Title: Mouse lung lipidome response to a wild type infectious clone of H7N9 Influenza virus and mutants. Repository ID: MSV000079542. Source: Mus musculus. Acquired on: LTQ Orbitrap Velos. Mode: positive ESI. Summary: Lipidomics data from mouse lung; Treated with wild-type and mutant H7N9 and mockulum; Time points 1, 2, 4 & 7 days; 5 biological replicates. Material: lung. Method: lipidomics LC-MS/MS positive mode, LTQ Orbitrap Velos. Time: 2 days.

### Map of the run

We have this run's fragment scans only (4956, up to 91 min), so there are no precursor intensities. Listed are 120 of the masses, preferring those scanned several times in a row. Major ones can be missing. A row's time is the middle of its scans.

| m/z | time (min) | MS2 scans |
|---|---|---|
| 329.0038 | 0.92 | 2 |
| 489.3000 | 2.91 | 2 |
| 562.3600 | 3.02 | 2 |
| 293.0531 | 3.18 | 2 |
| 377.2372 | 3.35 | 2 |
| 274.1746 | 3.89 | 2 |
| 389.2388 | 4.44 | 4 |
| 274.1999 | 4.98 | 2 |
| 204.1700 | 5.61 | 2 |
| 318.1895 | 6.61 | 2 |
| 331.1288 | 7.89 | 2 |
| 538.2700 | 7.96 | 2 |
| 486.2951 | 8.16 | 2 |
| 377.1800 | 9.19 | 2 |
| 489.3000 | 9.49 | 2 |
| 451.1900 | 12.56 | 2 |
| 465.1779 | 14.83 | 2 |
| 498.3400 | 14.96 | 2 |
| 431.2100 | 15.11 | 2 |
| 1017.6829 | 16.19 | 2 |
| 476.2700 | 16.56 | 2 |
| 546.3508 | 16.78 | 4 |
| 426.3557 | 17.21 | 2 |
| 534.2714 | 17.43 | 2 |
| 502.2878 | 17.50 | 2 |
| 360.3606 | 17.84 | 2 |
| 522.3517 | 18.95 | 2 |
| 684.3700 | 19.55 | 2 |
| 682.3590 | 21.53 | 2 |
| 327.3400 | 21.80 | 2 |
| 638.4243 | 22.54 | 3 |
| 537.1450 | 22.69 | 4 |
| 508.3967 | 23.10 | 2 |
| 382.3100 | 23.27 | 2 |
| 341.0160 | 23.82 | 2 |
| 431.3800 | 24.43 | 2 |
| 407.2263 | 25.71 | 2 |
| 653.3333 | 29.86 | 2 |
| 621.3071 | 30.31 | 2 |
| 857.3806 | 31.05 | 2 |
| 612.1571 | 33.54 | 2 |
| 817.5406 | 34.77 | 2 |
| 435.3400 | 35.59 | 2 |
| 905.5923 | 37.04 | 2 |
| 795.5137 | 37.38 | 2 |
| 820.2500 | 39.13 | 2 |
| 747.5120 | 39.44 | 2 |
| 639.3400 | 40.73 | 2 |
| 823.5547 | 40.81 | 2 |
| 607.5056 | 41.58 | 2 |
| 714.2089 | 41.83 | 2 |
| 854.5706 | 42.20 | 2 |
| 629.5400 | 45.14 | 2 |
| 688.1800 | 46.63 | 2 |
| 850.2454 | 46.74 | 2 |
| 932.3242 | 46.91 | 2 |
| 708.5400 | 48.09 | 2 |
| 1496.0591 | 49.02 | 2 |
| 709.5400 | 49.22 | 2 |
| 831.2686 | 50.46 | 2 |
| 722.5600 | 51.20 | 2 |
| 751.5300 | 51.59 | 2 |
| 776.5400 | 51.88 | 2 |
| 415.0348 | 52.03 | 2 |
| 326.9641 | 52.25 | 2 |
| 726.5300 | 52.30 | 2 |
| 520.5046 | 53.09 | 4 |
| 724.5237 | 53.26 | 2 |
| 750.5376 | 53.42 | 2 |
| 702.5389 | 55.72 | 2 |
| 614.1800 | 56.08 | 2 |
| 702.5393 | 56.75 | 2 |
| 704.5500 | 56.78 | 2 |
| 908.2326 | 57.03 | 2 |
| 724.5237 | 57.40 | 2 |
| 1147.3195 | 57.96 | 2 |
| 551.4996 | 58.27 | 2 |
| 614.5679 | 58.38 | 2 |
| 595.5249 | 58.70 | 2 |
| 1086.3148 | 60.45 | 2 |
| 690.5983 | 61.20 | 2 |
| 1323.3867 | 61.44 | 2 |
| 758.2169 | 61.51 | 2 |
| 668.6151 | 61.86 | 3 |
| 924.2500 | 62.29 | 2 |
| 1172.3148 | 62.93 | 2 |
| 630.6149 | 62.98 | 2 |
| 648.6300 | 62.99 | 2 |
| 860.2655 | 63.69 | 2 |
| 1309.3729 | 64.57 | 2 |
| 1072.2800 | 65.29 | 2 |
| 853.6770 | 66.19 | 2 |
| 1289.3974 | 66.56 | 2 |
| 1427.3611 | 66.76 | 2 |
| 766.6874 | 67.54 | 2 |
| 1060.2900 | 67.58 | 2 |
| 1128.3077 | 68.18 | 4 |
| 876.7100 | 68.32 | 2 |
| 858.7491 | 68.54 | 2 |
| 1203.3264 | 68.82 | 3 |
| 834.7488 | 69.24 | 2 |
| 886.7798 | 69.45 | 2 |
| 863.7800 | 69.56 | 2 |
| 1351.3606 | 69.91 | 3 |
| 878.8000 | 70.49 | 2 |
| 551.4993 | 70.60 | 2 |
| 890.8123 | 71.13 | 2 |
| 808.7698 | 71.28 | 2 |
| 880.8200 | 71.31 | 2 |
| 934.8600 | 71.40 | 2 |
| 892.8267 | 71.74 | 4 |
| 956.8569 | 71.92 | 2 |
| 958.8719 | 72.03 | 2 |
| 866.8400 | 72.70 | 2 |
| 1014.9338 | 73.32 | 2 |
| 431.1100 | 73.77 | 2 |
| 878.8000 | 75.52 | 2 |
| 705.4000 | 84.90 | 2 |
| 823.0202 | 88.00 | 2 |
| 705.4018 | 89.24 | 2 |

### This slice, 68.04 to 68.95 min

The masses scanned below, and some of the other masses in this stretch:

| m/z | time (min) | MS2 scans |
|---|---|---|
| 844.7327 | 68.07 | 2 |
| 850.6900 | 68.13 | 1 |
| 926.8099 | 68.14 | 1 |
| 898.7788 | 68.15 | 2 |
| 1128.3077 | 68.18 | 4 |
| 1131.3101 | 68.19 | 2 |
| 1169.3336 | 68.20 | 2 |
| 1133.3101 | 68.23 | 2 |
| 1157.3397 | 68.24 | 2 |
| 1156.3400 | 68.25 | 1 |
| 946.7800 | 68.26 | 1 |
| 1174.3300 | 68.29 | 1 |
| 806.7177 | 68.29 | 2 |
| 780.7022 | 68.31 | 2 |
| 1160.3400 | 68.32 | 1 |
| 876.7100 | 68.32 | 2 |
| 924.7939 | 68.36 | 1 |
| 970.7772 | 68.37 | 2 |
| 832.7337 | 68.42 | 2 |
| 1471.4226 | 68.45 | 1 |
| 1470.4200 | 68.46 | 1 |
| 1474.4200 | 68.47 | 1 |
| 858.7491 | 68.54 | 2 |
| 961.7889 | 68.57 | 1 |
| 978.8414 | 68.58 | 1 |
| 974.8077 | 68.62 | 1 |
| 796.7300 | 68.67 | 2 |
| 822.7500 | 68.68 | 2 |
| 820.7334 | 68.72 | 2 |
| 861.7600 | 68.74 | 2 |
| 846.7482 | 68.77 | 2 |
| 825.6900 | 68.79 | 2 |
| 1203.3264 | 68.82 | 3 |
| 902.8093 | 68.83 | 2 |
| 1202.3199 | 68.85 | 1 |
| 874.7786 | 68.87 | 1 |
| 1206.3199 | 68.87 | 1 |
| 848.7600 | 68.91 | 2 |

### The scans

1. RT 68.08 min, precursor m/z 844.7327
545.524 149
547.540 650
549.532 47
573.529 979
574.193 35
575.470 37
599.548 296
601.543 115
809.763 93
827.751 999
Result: Ion formula probably C53H98NO6+.
Annotated peaks: 547.540: C37H71O2+

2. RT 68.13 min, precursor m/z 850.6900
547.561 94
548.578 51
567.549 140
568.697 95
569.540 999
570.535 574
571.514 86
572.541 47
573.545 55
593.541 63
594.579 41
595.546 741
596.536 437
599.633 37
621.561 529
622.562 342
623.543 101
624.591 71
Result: Ion formula probably C53H94NaO6+. The selected precursor is its M+1 isotope peak.

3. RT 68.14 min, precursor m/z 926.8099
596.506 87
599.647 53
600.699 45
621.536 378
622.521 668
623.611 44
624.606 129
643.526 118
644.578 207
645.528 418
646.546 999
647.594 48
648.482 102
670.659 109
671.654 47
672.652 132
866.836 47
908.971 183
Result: Ion formula probably C59H108NO6+.

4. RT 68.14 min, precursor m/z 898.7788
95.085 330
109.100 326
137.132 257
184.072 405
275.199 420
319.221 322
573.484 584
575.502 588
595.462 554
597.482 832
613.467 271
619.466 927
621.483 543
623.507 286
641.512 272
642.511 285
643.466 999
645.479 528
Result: Small ions: 137.132 C10H17+, 109.100 C8H13+, 95.085 C7H11+.

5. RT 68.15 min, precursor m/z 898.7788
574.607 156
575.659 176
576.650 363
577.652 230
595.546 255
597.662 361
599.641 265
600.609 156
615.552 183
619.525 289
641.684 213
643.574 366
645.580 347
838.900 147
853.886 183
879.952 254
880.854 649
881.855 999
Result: Ion formula probably C57H104NO6+.

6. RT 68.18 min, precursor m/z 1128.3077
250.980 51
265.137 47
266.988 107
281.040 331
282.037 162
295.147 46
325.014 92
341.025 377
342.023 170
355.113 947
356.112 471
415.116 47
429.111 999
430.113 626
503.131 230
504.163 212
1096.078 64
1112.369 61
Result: Reads as siloxane background ion. This scan alone may not settle the call.

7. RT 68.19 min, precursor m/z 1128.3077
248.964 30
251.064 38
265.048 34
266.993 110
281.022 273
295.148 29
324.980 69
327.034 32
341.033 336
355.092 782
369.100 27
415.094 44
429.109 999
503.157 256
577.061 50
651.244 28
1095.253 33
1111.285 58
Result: Reads as siloxane background ion. This scan alone may not settle the call.

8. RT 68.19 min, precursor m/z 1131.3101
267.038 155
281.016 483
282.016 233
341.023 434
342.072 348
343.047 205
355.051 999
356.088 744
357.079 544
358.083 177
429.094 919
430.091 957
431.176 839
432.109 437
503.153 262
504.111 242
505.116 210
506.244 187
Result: Ion formula probably C50H60NaO28+.
Annotated peaks: 342.072: C18H14O7+• | 343.047: C8H16NaO13+ | 356.088: C19H16O7+• | 503.153: C25H27O11+ | 506.244: C34H34O4+•

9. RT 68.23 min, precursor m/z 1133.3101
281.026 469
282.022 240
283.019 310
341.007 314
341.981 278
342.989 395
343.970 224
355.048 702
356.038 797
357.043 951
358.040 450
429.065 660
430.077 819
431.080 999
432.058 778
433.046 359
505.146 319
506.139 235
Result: Reads as siloxane background ion. This scan alone may not settle the call.

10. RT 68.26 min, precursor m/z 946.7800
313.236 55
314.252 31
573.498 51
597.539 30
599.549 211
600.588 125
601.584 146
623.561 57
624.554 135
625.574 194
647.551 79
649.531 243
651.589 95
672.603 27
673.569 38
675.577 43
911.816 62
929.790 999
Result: Ion formula probably C61H104NO6+.

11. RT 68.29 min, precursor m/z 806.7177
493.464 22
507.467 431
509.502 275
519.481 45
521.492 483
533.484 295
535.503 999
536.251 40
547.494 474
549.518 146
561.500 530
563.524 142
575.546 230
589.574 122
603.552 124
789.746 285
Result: Ion formula probably C50H96NO6+.

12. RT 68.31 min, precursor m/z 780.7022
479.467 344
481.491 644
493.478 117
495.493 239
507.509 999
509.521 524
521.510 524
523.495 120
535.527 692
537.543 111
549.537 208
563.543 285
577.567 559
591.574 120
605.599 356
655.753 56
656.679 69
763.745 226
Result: Ion formula probably C48H94NO6+.

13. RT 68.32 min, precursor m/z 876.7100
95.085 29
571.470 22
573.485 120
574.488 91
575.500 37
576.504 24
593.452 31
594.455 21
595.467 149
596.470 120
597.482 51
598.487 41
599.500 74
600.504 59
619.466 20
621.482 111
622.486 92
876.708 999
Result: Ion formula probably C55H96NaO6+.

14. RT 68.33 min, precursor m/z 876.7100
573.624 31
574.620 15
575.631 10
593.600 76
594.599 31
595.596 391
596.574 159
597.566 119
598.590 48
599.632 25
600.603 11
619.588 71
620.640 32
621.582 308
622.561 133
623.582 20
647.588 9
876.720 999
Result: Ion formula probably C55H96NaO6+. The selected precursor is its M+1 isotope peak.

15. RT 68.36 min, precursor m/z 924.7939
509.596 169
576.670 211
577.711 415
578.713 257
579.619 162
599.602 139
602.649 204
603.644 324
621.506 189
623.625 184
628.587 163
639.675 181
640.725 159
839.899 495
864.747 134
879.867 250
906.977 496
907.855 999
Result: Ion formula probably C59H106NO6+.

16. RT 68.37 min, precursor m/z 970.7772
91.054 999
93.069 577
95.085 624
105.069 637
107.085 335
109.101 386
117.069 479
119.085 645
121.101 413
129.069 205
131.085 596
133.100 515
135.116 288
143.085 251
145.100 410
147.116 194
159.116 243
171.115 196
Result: Ion formula probably C63H104NO6+.
Annotated peaks: 91.054: C7H7+ | 93.069: C7H9+ | 95.085: C7H11+ | 105.069: C8H9+ | 107.085: C8H11+ | 109.101: C8H13+ | 117.069: C9H9+ | 119.085: C9H11+ | 121.101: C9H13+ | 129.069: C10H9+ | 131.085: C10H11+ | 133.100: C10H13+ | 135.116: C10H15+ | 143.085: C11H11+ | 145.100: C11H13+ | 147.116: C11H15+ | 159.116: C12H15+ | 171.115: C13H15+

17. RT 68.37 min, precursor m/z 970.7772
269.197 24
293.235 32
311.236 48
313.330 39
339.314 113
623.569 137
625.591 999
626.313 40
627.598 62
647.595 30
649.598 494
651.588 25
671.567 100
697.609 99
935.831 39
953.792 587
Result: Ion formula probably C63H104NO6+.
Annotated peaks: 311.236: C22H31O+ | 625.591: C43H77O2+ | 697.609: C46H81O4+

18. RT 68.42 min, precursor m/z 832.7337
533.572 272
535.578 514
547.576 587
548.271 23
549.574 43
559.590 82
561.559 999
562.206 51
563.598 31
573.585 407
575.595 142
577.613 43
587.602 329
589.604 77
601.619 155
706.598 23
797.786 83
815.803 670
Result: Ion formula probably C52H98NO6+.
Annotated peaks: 535.578: C37H75O+ | 547.576: C38H75O+ | 561.559: C38H73O2+

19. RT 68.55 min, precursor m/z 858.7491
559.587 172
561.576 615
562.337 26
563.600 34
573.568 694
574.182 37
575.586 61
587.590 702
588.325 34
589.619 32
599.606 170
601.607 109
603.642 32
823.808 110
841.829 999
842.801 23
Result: The ion is C54H100NO6+. This scan alone may not settle the call. Much of the strong signal is not assigned to this ion.

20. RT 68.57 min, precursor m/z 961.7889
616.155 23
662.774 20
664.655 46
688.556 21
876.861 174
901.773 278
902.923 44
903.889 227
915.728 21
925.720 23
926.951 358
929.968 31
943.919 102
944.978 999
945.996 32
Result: Ion formula probably C61H105N2O6+. Another ion of the same compound would help confirm this. Much of the strong signal is not assigned to this ion.

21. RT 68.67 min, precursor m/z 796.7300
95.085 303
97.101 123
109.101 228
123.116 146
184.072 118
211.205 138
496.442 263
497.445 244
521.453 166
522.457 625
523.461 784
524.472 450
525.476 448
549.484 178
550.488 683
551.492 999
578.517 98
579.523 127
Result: Small ions: 123.116 C9H15+, 109.101 C8H13+, 97.101 C7H13+, 95.085 C7H11+.

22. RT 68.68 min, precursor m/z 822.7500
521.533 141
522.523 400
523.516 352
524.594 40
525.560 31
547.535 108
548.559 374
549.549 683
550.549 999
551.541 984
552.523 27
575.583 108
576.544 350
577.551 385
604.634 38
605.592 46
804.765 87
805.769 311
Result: Ion formula probably C51H100NO6+.

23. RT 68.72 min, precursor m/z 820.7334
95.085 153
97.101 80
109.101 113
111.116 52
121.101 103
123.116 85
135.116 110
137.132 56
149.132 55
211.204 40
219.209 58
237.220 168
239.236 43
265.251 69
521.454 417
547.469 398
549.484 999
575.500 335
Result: Level 3: TG 48:2 | C51H94O6 | [M+NH4]+.
Annotated peaks: 95.085: C7H11+ | 97.101: C7H13+ | 109.101: C8H13+ | 111.116: C8H15+ | 121.101: C9H13+ | 123.116: C9H15+ | 135.116: C10H15+ | 137.132: C10H17+ | 149.132: C11H17+ | 219.209: C16H27+ | 237.220: C16H29O+ | 239.236: C16H31O+ | 265.251: C18H33O+ | 521.454: C33H61O4+ | 547.469: C35H63O4+ | 549.484: C35H65O4+ | 575.500: C37H67O4+

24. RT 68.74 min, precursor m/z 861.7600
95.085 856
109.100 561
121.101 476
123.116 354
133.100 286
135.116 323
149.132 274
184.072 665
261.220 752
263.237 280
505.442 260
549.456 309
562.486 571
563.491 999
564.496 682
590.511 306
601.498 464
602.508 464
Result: Small ions: 149.132 C11H17+, 135.116 C10H15+, 133.100 C10H13+, 123.116 C9H15+, 121.101 C9H13+, 109.100 C8H13+, 95.085 C7H11+.

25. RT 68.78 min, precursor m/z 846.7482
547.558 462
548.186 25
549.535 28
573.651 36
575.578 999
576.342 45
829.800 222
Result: Ion formula probably C53H100NO6+. This scan alone may not settle the call.

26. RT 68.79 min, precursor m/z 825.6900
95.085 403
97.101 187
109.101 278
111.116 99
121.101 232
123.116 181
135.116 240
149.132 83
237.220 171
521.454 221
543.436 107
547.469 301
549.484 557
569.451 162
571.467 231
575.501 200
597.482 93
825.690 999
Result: Appears at about the same time as scan 23, and together they fit one molecule, C51H94O6, as [M+NH4]+ there and [M+Na]+ here. The ion is then C51H94NaO6+.
Annotated peaks: 95.085: C7H11+ | 97.101: C7H13+ | 109.101: C8H13+ | 111.116: C8H15+ | 121.101: C9H13+ | 123.116: C9H15+ | 135.116: C10H15+ | 149.132: C11H17+ | 237.220: C16H29O+ | 569.451: C35H62NaO4+ | 571.467: C35H64NaO4+ | 597.482: C37H66NaO4+ | 825.690: C51H94NaO6+ precursor

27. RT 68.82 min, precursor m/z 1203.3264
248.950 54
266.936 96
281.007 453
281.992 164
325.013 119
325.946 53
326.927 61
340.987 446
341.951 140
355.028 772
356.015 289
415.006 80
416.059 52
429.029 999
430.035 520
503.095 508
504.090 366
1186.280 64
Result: Reads as siloxane background ion. This scan alone may not settle the call.

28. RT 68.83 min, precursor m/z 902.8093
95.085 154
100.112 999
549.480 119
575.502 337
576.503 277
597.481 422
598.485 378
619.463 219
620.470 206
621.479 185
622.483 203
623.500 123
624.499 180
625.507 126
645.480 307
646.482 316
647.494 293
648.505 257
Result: The ion is C57H108NO6+. This scan alone may not settle the call.

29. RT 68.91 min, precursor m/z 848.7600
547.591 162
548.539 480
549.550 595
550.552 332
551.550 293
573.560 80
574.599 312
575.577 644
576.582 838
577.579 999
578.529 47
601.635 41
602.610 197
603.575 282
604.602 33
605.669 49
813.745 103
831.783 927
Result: Ion formula probably C53H102NO6+. This scan alone may not settle the call.

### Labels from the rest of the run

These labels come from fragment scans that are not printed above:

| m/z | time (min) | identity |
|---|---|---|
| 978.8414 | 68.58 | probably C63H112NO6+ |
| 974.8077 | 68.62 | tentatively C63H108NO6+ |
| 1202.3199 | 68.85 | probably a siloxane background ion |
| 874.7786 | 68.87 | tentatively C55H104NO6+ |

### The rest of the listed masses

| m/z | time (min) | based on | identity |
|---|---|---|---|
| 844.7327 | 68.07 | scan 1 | tentatively C53H98NO6+ |
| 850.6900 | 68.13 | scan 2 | perhaps an isotope peak of C53H94NaO6+ |
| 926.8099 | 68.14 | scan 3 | tentatively C59H108NO6+ |
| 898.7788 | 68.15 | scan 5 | tentatively C57H104NO6+ |
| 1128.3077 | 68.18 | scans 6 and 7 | probably a siloxane background ion |
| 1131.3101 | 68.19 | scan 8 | tentatively C50H60NaO28+ |
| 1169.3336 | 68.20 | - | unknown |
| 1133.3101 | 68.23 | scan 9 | probably a siloxane background ion |
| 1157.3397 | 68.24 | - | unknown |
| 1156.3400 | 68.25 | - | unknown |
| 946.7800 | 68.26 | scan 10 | tentatively C61H104NO6+ |
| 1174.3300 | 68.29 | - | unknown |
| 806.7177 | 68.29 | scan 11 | tentatively C50H96NO6+ |
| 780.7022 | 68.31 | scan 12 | tentatively C48H94NO6+ |
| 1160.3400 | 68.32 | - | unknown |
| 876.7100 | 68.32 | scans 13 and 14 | perhaps an isotope peak of C55H96NaO6+ |
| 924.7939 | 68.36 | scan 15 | tentatively C59H106NO6+ |
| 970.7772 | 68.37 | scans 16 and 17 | tentatively C63H104NO6+ |
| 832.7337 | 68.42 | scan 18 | tentatively C52H98NO6+ |
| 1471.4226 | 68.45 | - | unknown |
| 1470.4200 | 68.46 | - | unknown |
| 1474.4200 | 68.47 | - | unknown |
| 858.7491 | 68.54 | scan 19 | probably C54H100NO6+ (the spectrum may be mixed) |
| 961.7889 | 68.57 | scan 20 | tentatively C61H105N2O6+ (the spectrum may be mixed) |
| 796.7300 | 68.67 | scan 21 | unknown |
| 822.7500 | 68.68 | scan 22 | tentatively C51H100NO6+ |
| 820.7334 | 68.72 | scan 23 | TG 48:2, C51H94O6 [M+NH4]+ |
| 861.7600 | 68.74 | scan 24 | unknown |
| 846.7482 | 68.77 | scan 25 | tentatively C53H100NO6+ |
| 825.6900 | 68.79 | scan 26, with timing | probably [M+Na]+ of the molecule that gives 820.7334 (TG 48:2) |
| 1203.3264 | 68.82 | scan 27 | probably a siloxane background ion |
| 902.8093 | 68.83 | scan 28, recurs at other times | probably C57H108NO6+ (perhaps background, or a peak's tail) |
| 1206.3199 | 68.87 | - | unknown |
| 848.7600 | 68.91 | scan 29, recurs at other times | tentatively C53H102NO6+ (perhaps background, or a peak's tail) |

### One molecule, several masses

- At 68.72 min, 2 masses probably come from one molecule, TG 48:2 (C51H94O6): 820.7334 [M+NH4]+ and 825.6900 [M+Na]+.